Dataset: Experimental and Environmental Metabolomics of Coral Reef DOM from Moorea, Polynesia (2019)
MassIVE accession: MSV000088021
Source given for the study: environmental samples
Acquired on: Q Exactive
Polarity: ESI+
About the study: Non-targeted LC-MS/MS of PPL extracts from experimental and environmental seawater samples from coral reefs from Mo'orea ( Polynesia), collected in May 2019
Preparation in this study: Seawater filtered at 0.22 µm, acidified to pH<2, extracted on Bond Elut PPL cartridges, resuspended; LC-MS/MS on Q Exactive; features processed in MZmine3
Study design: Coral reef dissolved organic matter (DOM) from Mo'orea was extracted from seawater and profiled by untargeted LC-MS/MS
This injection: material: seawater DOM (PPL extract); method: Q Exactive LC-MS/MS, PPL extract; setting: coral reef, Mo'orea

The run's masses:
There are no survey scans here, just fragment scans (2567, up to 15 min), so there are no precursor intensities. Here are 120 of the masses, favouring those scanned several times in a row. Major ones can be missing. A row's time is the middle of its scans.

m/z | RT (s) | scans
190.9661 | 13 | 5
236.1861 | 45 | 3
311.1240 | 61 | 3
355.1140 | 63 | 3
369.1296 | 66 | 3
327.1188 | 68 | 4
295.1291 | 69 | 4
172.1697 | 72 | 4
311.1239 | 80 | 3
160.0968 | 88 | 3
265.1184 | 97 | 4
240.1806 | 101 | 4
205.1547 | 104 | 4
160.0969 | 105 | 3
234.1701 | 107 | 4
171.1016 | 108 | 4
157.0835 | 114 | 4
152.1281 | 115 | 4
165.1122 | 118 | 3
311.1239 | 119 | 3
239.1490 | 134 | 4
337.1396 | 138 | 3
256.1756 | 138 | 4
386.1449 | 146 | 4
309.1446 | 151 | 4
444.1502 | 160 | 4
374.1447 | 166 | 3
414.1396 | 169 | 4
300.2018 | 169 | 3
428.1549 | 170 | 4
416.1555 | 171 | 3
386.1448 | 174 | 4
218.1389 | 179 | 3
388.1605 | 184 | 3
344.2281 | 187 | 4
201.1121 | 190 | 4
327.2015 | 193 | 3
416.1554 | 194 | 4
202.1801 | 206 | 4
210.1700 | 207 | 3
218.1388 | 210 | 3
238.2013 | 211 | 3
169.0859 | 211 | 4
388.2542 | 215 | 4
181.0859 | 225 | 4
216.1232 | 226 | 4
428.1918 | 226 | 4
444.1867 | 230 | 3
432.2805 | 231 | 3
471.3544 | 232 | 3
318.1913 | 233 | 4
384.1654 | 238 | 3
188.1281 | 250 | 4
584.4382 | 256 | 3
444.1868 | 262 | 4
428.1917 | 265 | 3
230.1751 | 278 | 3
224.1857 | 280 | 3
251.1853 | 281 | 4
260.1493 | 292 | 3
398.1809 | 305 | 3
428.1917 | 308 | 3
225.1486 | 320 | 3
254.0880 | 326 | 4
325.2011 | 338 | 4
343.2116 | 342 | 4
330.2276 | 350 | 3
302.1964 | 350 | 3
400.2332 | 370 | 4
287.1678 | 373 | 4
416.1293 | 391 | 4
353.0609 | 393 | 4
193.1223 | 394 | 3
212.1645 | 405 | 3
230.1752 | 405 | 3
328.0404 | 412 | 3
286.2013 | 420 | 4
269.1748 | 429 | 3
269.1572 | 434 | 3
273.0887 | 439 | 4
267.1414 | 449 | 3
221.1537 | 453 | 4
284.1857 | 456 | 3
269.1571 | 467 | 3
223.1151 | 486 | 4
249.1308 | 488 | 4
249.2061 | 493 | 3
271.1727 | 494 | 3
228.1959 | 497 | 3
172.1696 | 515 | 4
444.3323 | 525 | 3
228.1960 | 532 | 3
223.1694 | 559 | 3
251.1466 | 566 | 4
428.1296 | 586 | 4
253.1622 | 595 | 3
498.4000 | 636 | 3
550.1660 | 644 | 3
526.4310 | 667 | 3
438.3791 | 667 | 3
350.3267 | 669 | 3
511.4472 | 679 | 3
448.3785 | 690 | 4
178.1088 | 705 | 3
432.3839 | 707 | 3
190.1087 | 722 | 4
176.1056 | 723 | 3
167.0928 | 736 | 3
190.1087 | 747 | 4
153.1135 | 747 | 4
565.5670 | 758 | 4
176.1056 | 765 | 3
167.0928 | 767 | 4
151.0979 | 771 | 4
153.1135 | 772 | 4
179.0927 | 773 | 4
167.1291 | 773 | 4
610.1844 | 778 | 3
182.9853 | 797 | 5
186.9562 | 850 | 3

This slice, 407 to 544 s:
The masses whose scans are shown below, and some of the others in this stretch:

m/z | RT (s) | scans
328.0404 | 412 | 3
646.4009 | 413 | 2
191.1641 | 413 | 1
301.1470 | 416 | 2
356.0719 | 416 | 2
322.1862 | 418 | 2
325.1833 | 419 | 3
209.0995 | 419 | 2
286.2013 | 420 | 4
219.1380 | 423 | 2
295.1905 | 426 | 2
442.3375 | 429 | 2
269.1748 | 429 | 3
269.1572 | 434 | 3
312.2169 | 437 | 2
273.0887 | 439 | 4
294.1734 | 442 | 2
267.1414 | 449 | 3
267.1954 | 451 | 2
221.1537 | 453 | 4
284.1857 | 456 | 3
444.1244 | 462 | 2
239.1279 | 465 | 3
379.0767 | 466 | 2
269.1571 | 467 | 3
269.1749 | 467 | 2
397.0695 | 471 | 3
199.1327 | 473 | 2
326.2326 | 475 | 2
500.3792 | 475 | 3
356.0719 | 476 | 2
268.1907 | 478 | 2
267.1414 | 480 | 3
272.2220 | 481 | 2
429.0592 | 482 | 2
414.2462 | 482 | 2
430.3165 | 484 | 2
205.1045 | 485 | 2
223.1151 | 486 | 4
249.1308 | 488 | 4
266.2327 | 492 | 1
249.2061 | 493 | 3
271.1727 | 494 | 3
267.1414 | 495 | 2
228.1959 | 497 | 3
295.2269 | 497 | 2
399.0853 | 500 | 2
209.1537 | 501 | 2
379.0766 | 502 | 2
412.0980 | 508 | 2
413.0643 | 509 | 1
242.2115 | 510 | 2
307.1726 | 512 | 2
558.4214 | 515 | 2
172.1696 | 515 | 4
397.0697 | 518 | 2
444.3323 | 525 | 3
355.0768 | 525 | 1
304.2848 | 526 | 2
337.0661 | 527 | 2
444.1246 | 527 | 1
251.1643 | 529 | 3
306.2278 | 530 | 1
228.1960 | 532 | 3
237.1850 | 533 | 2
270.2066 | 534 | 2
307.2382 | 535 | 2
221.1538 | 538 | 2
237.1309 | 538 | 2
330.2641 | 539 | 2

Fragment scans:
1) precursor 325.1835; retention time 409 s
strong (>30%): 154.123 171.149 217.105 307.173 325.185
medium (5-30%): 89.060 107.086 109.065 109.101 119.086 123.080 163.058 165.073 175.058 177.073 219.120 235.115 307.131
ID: Precursor loses H2O to 307.173. Low-mass fragments fit 171.149 C9H19N2O+, 154.123 C9H16NO+, 119.086 C9H11+, 109.101 C8H13+, 109.065 C7H9O+, 107.086 C8H11+, 89.060 C4H9O2+.

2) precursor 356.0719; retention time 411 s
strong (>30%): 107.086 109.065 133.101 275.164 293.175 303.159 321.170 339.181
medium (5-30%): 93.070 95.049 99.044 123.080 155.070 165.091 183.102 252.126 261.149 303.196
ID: Low-mass fragments fit 155.070 C8H11O3+, 133.101 C10H13+, 109.065 C7H9O+, 107.086 C8H11+, 99.044 C5H7O2+, 95.049 C6H7O+, 93.070 C7H9+.

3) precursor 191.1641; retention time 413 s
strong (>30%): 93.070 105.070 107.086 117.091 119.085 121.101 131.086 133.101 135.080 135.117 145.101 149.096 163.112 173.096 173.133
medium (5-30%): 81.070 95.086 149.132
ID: Best ion formula, uncertain: C10H23O3+. This scan alone may not settle the call.

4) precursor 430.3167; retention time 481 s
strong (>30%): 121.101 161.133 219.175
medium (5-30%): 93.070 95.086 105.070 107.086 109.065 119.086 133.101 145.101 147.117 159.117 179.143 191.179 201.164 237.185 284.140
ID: C23H44NO6+; most likely C23H40O6 as [M+NH4]+. No structure assigned. (p = 0.93).
Peaks:
  m/z 237.185 C15H25O2+
  m/z 219.175 C15H23O+
  m/z 201.164 C15H21+
  m/z 191.179 C14H23+
  m/z 179.143 C12H19O+
  m/z 161.133 C12H17+
  m/z 159.117 C12H15+
  m/z 147.117 C11H15+
  m/z 145.101 C11H13+
  m/z 133.101 C10H13+
  m/z 119.086 C9H11+
  m/z 109.065 C7H9O+
  m/z 107.086 C8H11+
  m/z 105.070 C8H9+
  m/z 95.086 C7H11+
  m/z 93.070 C7H9+

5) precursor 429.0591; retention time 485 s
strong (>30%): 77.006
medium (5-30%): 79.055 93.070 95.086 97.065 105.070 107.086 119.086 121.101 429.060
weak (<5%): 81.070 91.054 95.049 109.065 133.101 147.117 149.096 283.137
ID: Low-mass fragments fit 119.086 C9H11+, 107.086 C8H11+, 105.070 C8H9+, 97.065 C6H9O+, 95.086 C7H11+, 93.070 C7H9+, 79.055 C6H7+.

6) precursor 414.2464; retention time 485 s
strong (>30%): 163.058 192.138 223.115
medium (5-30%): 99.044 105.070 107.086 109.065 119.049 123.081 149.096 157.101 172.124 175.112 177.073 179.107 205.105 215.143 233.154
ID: Candidate ion formulas, none certain: C25H36NO2S+, score 0.89. If C25H36NO2S+: assigned product ions: 233.154 C15H21O2+, 223.115 C13H19OS+, 215.143 C15H19O+, 205.105 C13H17S+, 192.138 C12H18NO+, 179.107 C11H15O2+, 177.073 C11H13S+, 175.112 C12H15O+, 163.058 C10H11S+, 157.101 C12H13+, 149.096 C10H13O+, 119.049 C8H7O+, 109.065 C7H9O+, 107.086 C8H11+, 105.070 C8H9+, 99.044 C5H7O2+.

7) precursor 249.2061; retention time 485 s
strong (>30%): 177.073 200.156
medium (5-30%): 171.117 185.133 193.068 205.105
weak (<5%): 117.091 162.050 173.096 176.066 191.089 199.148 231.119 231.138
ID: Best ion formula, uncertain: C13H29O4+. This scan alone may not settle the call. Some main peaks are unassigned, so the spectrum may be mixed.

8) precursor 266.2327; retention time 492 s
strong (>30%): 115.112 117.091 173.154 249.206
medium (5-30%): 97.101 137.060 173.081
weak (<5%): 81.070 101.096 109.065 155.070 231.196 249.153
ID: Likely Tri(propylene glycol) butyl ether, CCCCOCC(C)OCC(C)OCC(C)O (C13H28O4, [M+NH4]+). (p = 0.70).
Peaks:
  m/z 249.206 C13H29O4+ loss of NH3
  m/z 173.154 C10H21O2+ (piece *C(C)COC(C)COCCCC)
  m/z 117.091 C6H13O2+ (piece *CC(C)OCC(C)O)
  m/z 115.112 C7H15O+ (piece *C(C)COCCCC)
  m/z 97.101 C7H13+
Structure candidates for C13H28O4 [M+NH4]+, most likely first:
  Tri(propylene glycol) butyl ether, CCCCOCC(C)OCC(C)OCC(C)O: 0.70
  3-[3-(3-butoxypropoxy)propoxy]propan-1-ol, CCCCOCCCOCCCOCCCO: 0.08
  something else: 0.22

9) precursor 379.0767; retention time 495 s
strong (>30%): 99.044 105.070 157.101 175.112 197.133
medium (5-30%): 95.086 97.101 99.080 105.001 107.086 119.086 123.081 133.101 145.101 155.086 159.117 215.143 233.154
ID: Low-mass fragments fit 159.117 C12H15+, 157.101 C12H13+, 155.086 C12H11+, 145.101 C11H13+, 133.101 C10H13+, 119.086 C9H11+, 107.086 C8H11+, 105.070 C8H9+, 99.080 C6H11O+, 99.044 C5H7O2+, 97.101 C7H13+, 95.086 C7H11+. Candidate ion formulas, none certain: C16H20BrN4O2+, score 0.34; C19H20ClO4S+, score 0.22.

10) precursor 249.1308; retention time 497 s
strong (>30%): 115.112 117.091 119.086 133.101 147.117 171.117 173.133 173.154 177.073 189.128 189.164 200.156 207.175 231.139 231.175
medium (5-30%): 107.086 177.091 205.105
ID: Best ion formula, uncertain: C15H21OS+. This scan alone may not settle the call. (p = 0.87).
Peaks:
  m/z 205.105 C13H17S+ loss of C2H4O
  m/z 200.156 C15H20+•
  m/z 189.164 C14H21+ loss of COS
  m/z 189.128 C13H17O+ loss of C2H4S
  m/z 177.073 C11H13S+ loss of C4H8O
  m/z 173.133 C13H17+ loss of C2H4OS
  m/z 171.117 C13H15+ loss of C2H6OS
  m/z 147.117 C11H15+
  m/z 133.101 C10H13+
  m/z 119.086 C9H11+
  m/z 115.112 C7H15O+
  m/z 107.086 C8H11+

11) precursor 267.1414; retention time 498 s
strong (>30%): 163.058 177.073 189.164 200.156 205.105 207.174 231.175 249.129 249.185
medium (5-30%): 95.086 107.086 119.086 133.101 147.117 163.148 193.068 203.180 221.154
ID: C15H23O2S+; most likely C15H22O2S as [M+H]+. No structure assigned. (p = 0.87).
Peaks:
  m/z 221.154 C14H21O2+ loss of CH2S
  m/z 207.174 C14H23O+ loss of COS
  m/z 205.105 C13H17S+ loss of C2H6O2
  m/z 203.180 C15H23+ loss of O2S
  m/z 200.156 C15H20+•
  m/z 193.068 C11H13OS+ loss of C4H10O
  m/z 189.164 C14H21+ loss of CH2O2S
  m/z 177.073 C11H13S+ loss of C4H10O2
  m/z 163.148 C12H19+
  m/z 163.058 C10H11S+
  m/z 147.117 C11H15+
  m/z 133.101 C10H13+
  m/z 119.086 C9H11+
  m/z 107.086 C8H11+
  m/z 95.086 C7H11+

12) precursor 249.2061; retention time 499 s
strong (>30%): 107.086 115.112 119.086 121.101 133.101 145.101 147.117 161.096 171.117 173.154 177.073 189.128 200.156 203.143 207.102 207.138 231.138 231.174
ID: Elutes with scan 8, and together they fit one molecule, C13H28O4, as [M+NH4]+ there and [M+H]+ here. So this ion is probably C13H29O4+.

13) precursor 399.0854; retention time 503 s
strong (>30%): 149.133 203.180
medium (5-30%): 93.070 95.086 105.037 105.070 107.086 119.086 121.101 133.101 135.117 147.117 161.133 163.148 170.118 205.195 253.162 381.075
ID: Precursor loses H2O to 381.075. Low-mass fragments fit 170.118 C9H16NO2+, 163.148 C12H19+, 161.133 C12H17+, 149.133 C11H17+, 147.117 C11H15+, 135.117 C10H15+, 133.101 C10H13+, 119.086 C9H11+, 107.086 C8H11+, 105.070 C8H9+, 95.086 C7H11+, 93.070 C7H9+.

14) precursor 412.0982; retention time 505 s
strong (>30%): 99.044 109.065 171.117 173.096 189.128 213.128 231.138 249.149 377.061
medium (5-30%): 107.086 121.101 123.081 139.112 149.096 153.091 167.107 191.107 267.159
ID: Precursor loses H2O + NH3 to 377.061. Low-mass fragments fit 171.117 C13H15+, 167.107 C10H15O2+, 153.091 C9H13O2+, 149.096 C10H13O+, 139.112 C9H15O+, 109.065 C7H9O+, 107.086 C8H11+, 99.044 C5H7O2+. Candidate ion formulas, none certain: C19H23ClNO5S+, score 0.29.

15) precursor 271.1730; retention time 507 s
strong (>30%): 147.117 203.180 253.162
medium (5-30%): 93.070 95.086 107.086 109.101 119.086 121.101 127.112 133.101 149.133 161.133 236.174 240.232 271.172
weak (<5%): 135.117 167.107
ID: C15H27O2S+; most likely C15H26O2S as [M+H]+. No structure assigned. (p = 0.84).
Peaks:
  m/z 271.172 C15H27O2S+ (precursor)
  m/z 253.162 C15H25OS+ loss of H2O
  m/z 203.180 C15H23+
  m/z 167.107 C10H15O2+
  m/z 161.133 C12H17+
  m/z 149.133 C11H17+
  m/z 147.117 C11H15+
  m/z 135.117 C10H15+
  m/z 133.101 C10H13+
  m/z 127.112 C8H15O+
  m/z 119.086 C9H11+
  m/z 109.101 C8H13+
  m/z 107.086 C8H11+
  m/z 95.086 C7H11+
  m/z 93.070 C7H9+

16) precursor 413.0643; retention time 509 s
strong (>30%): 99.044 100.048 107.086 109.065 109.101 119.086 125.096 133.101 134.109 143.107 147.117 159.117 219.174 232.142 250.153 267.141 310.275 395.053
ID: Precursor loses H2O to 395.053. Low-mass fragments fit 159.117 C12H15+, 147.117 C11H15+, 143.107 C8H15O2+, 133.101 C10H13+, 125.096 C8H13O+, 119.086 C9H11+, 109.101 C8H13+, 109.065 C7H9O+, 107.086 C8H11+, 99.044 C5H7O2+.

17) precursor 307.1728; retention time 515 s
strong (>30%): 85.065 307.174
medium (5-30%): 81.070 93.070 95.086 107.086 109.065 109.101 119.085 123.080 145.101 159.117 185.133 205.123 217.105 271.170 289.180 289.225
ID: Best ion formula, uncertain: C18H27O2S+. (p = 0.64).
Peaks:
  m/z 307.174 C18H27O2S+ (precursor)
  m/z 271.170 C18H23O2+
  m/z 217.105 C14H17S+ loss of C4H10O2
  m/z 205.123 C13H17O2+
  m/z 185.133 C14H17+
  m/z 159.117 C12H15+
  m/z 145.101 C11H13+
  m/z 119.085 C9H11+
  m/z 109.101 C8H13+
  m/z 109.065 C7H9O+
  m/z 107.086 C8H11+
  m/z 95.086 C7H11+
  m/z 93.070 C7H9+
  m/z 85.065 C5H9O+
  m/z 81.070 C6H9+

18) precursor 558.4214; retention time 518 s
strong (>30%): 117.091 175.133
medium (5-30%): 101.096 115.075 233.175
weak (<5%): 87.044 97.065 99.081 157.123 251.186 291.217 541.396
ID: [M+NH4]+ of C27H56O10; best candidate, uncertain: PPG (9), CC(O)COC(C)COC(C)COC(C)COC(C)COC(C)COC(C)COC(C)COC(C)CO. (p = 0.67). Class: Organooxygen compounds.
Peaks:
  m/z 291.217 C15H31O5+
  m/z 233.175 C12H25O4+
  m/z 175.133 C9H19O3+
  m/z 117.091 C6H13O2+
  m/z 115.075 C6H11O2+
  m/z 101.096 C6H13O+
  m/z 99.081 C6H11O+
Structure candidates for C27H56O10 [M+NH4]+, most likely first:
  PPG (9), CC(O)COC(C)COC(C)COC(C)COC(C)COC(C)COC(C)COC(C)COC(C)CO: 0.67
  something else: 0.33

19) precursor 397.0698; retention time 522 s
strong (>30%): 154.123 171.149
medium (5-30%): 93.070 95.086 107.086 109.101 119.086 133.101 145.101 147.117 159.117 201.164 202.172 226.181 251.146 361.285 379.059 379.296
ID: Low-mass fragments fit 171.149 C9H19N2O+, 159.117 C12H15+, 154.123 C9H16NO+, 147.117 C11H15+, 145.101 C11H13+, 133.101 C10H13+, 119.086 C9H11+, 109.101 C8H13+, 107.086 C8H11+, 95.086 C7H11+, 93.070 C7H9+. Candidate ion formulas, none certain: C16H22BrN4OS+, score 0.11.

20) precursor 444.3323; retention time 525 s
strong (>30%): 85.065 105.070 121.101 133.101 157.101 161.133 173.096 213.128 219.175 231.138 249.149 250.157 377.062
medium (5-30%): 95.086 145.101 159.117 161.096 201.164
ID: C24H46NO6+; most likely C24H42O6 as [M+NH4]+. No structure assigned. This scan alone may not settle the call. (p = 0.91).
Peaks:
  m/z 231.138 C15H19O2+
  m/z 219.175 C15H23O+
  m/z 213.128 C15H17O+
  m/z 201.164 C15H21+
  m/z 173.096 C12H13O+
  m/z 161.133 C12H17+
  m/z 161.096 C11H13O+
  m/z 159.117 C12H15+
  m/z 157.101 C12H13+
  m/z 145.101 C11H13+
  m/z 133.101 C10H13+
  m/z 105.070 C8H9+
  m/z 95.086 C7H11+
  m/z 85.065 C5H9O+

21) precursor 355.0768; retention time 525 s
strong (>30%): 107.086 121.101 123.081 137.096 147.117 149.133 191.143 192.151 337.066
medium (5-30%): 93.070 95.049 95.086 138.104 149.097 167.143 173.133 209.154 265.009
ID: Precursor loses H2O to 337.066. Low-mass fragments fit 149.133 C11H17+, 149.097 C10H13O+, 147.117 C11H15+, 137.096 C9H13O+, 107.086 C8H11+, 95.086 C7H11+, 95.049 C6H7O+, 93.070 C7H9+. Candidate ion formulas, none certain: C17H20ClO4S+, score 0.44.

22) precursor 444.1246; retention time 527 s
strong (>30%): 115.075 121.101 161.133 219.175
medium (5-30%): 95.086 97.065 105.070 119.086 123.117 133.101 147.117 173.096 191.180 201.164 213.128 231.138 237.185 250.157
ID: Low-mass fragments fit 161.133 C12H17+, 147.117 C11H15+, 133.101 C10H13+, 123.117 C9H15+, 119.086 C9H11+, 115.075 C6H11O2+, 105.070 C8H9+, 97.065 C6H9O+, 95.086 C7H11+.

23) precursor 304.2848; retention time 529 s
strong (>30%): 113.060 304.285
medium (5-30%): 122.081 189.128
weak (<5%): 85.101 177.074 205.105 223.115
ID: Best ion formula, uncertain: C17H38NO3+. (p = 0.55).
Peaks:
  m/z 304.285 C17H38NO3+ (precursor)
  m/z 122.081 C4H12NO3+
  m/z 113.060 C6H9O2+
Structure candidates for C17H37NO3 [M+H]+, most likely first:
  N,N-bis(2-hydroxyethyl)tridecan-1-amine oxide, CCCCCCCCCCCCC[N+]([O-])(CCO)CCO: 0.44
  something else: 0.56

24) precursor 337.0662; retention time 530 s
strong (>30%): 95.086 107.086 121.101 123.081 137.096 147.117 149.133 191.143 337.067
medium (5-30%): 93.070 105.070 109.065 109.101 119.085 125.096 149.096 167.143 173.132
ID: Low-mass fragments fit 125.096 C8H13O+, 119.085 C9H11+, 109.101 C8H13+, 109.065 C7H9O+, 107.086 C8H11+, 105.070 C8H9+, 95.086 C7H11+, 93.070 C7H9+.

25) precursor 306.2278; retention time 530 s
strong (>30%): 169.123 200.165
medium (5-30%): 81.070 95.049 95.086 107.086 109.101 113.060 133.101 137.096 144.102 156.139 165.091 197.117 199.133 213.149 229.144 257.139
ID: C15H32NO5+; most likely C15H31NO5 as [M+H]+. No structure assigned. (p = 0.90).
Peaks:
  m/z 229.144 C12H21O4+
  m/z 213.149 C12H21O3+
  m/z 200.165 C11H22NO2+
  m/z 165.091 C10H13O2+
  m/z 156.139 C9H18NO+
  m/z 144.102 C7H14NO2+
  m/z 137.096 C9H13O+
  m/z 133.101 C10H13+
  m/z 113.060 C6H9O2+
  m/z 109.101 C8H13+
  m/z 107.086 C8H11+
  m/z 95.086 C7H11+
  m/z 95.049 C6H7O+
  m/z 81.070 C6H9+
Structure candidates for C15H31NO5 [M+H]+, most likely first:
  CCCCN(CCCC)C(=O)OCCOCCOCCO (in silico): 0.13
  something else: 0.87

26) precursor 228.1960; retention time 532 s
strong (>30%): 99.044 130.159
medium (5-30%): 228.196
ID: C13H26NO2+; most likely C13H25NO2 as [M+H]+. No structure assigned. (p = 0.90).
Peaks:
  m/z 228.196 C13H26NO2+ (precursor)
  m/z 130.159 C8H20N+ loss of C5H6O2
  m/z 99.044 C5H7O2+
Structure candidates for C13H25NO2 [M+H]+, most likely first:
  N-octyl-4-oxopentanamide, CCCCCCCCNC(=O)CCC(C)=O: 0.35
  something else: 0.65

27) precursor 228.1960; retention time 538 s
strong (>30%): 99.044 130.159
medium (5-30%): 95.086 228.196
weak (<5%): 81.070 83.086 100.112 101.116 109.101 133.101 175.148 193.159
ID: C13H26NO2+; most likely C13H25NO2 as [M+H]+. No structure assigned. (p = 0.88).
Peaks:
  m/z 228.196 C13H26NO2+ (precursor)
  m/z 175.148 C13H19+ loss of 2 H2O + NH3
  m/z 130.159 C8H20N+ loss of C5H6O2
  m/z 109.101 C8H13+
  m/z 100.112 C6H14N+
  m/z 99.044 C5H7O2+
  m/z 95.086 C7H11+
Structure candidates for C13H25NO2 [M+H]+, most likely first:
  N-octyl-4-oxopentanamide, CCCCCCCCNC(=O)CCC(C)=O: 0.35
  something else: 0.65

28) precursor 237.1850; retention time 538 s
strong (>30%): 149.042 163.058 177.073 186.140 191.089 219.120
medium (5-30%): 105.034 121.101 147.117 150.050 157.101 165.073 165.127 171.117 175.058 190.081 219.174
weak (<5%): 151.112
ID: C15H25O2+; most likely C15H24O2 as [M+H]+. No structure assigned. Some main peaks are unassigned, so the spectrum may be mixed.

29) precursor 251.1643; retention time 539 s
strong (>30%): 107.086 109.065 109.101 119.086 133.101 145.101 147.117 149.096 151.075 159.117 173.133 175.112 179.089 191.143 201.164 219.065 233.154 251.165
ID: C15H23O3+; most likely C15H22O3 as [M+H]+. No structure assigned. (p = 0.85).
Peaks:
  m/z 251.165 C15H23O3+ (precursor)
  m/z 233.154 C15H21O2+ loss of H2O
  m/z 191.143 C13H19O+ loss of C2H4O2
  m/z 175.112 C12H15O+ loss of C3H8O2
  m/z 173.133 C13H17+ loss of C2H6O3
  m/z 159.117 C12H15+ loss of C3H8O3
  m/z 151.075 C9H11O2+
  m/z 149.096 C10H13O+
  m/z 147.117 C11H15+
  m/z 145.101 C11H13+
  m/z 133.101 C10H13+
  m/z 119.086 C9H11+
  m/z 109.101 C8H13+
  m/z 109.065 C7H9O+
  m/z 107.086 C8H11+

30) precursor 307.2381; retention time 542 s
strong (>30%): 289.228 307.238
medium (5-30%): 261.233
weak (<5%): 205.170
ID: The ion is C18H31N2O2+. (p = 0.99).
Peaks:
  m/z 307.238 C18H31N2O2+ (precursor)
  m/z 289.228 C18H29N2O+ loss of H2O
  m/z 261.233 C17H29N2+ loss of CH2O2

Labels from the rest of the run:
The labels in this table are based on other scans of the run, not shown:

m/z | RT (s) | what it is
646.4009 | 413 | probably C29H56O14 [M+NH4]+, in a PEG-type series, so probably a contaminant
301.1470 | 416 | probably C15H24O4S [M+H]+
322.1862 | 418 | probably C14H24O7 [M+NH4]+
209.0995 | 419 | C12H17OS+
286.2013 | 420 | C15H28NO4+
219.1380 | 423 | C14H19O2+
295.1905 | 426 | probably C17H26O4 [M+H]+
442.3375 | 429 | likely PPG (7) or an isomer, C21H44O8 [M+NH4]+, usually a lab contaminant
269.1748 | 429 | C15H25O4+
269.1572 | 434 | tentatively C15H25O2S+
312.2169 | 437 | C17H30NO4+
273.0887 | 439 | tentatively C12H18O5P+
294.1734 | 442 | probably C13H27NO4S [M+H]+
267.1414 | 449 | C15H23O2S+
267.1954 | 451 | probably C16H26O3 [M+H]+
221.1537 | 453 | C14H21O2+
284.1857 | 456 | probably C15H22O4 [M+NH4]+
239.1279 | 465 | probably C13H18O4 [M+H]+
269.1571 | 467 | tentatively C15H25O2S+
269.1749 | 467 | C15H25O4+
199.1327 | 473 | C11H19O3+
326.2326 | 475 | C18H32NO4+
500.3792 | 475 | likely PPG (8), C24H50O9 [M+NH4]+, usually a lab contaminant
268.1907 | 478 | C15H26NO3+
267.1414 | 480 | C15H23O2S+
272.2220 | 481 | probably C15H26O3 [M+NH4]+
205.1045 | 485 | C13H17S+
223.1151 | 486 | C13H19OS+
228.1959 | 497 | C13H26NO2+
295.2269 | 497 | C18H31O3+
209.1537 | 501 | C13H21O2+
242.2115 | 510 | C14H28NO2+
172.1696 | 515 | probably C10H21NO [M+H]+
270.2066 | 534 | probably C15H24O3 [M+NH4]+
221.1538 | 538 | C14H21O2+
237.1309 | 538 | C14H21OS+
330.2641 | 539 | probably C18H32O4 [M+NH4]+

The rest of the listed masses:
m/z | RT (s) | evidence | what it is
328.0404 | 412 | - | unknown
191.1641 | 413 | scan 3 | tentatively C10H23O3+
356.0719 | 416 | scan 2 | unknown
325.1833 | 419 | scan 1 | unknown
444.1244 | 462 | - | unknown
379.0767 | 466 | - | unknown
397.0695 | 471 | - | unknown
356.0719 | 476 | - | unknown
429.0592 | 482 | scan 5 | unknown
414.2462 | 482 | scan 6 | unknown
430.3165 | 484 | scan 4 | probably C23H40O6 [M+NH4]+
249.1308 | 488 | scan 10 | tentatively C15H21OS+
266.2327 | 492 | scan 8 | likely Tri(propylene glycol) butyl ether, C13H28O4 [M+NH4]+, usually a lab contaminant
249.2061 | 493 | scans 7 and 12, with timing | probably [M+H]+ of the molecule that gives 266.2327 (likely Tri(propylene glycol) butyl ether), usually a lab contaminant
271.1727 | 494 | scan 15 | probably C15H26O2S [M+H]+
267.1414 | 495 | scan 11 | probably C15H22O2S [M+H]+
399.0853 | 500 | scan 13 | unknown
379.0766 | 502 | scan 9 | unknown
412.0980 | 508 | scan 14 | unknown
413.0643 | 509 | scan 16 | unknown
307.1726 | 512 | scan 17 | tentatively C18H27O2S+
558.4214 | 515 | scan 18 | tentatively PPG (9), C27H56O10 [M+NH4]+, usually a lab contaminant
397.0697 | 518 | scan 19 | unknown
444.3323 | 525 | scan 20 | probably C24H42O6 [M+NH4]+
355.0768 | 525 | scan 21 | unknown
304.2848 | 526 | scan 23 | tentatively C17H38NO3+
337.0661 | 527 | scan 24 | unknown
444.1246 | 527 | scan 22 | unknown
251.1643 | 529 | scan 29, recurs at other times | probably C15H22O3 [M+H]+ (perhaps background, or a peak's tail)
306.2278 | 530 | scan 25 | probably C15H31NO5 [M+H]+
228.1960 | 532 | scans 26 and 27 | probably C13H25NO2 [M+H]+
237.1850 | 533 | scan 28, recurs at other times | probably C15H24O2 [M+H]+ (the spectrum may be mixed) (perhaps background, or a peak's tail)
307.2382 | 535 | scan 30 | C18H31N2O2+

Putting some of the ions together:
- At 492 s, 2 masses probably come from one molecule, likely Tri(propylene glycol) butyl ether (C13H28O4), usually a lab contaminant: 266.2327 [M+NH4]+ and 249.2061 [M+H]+.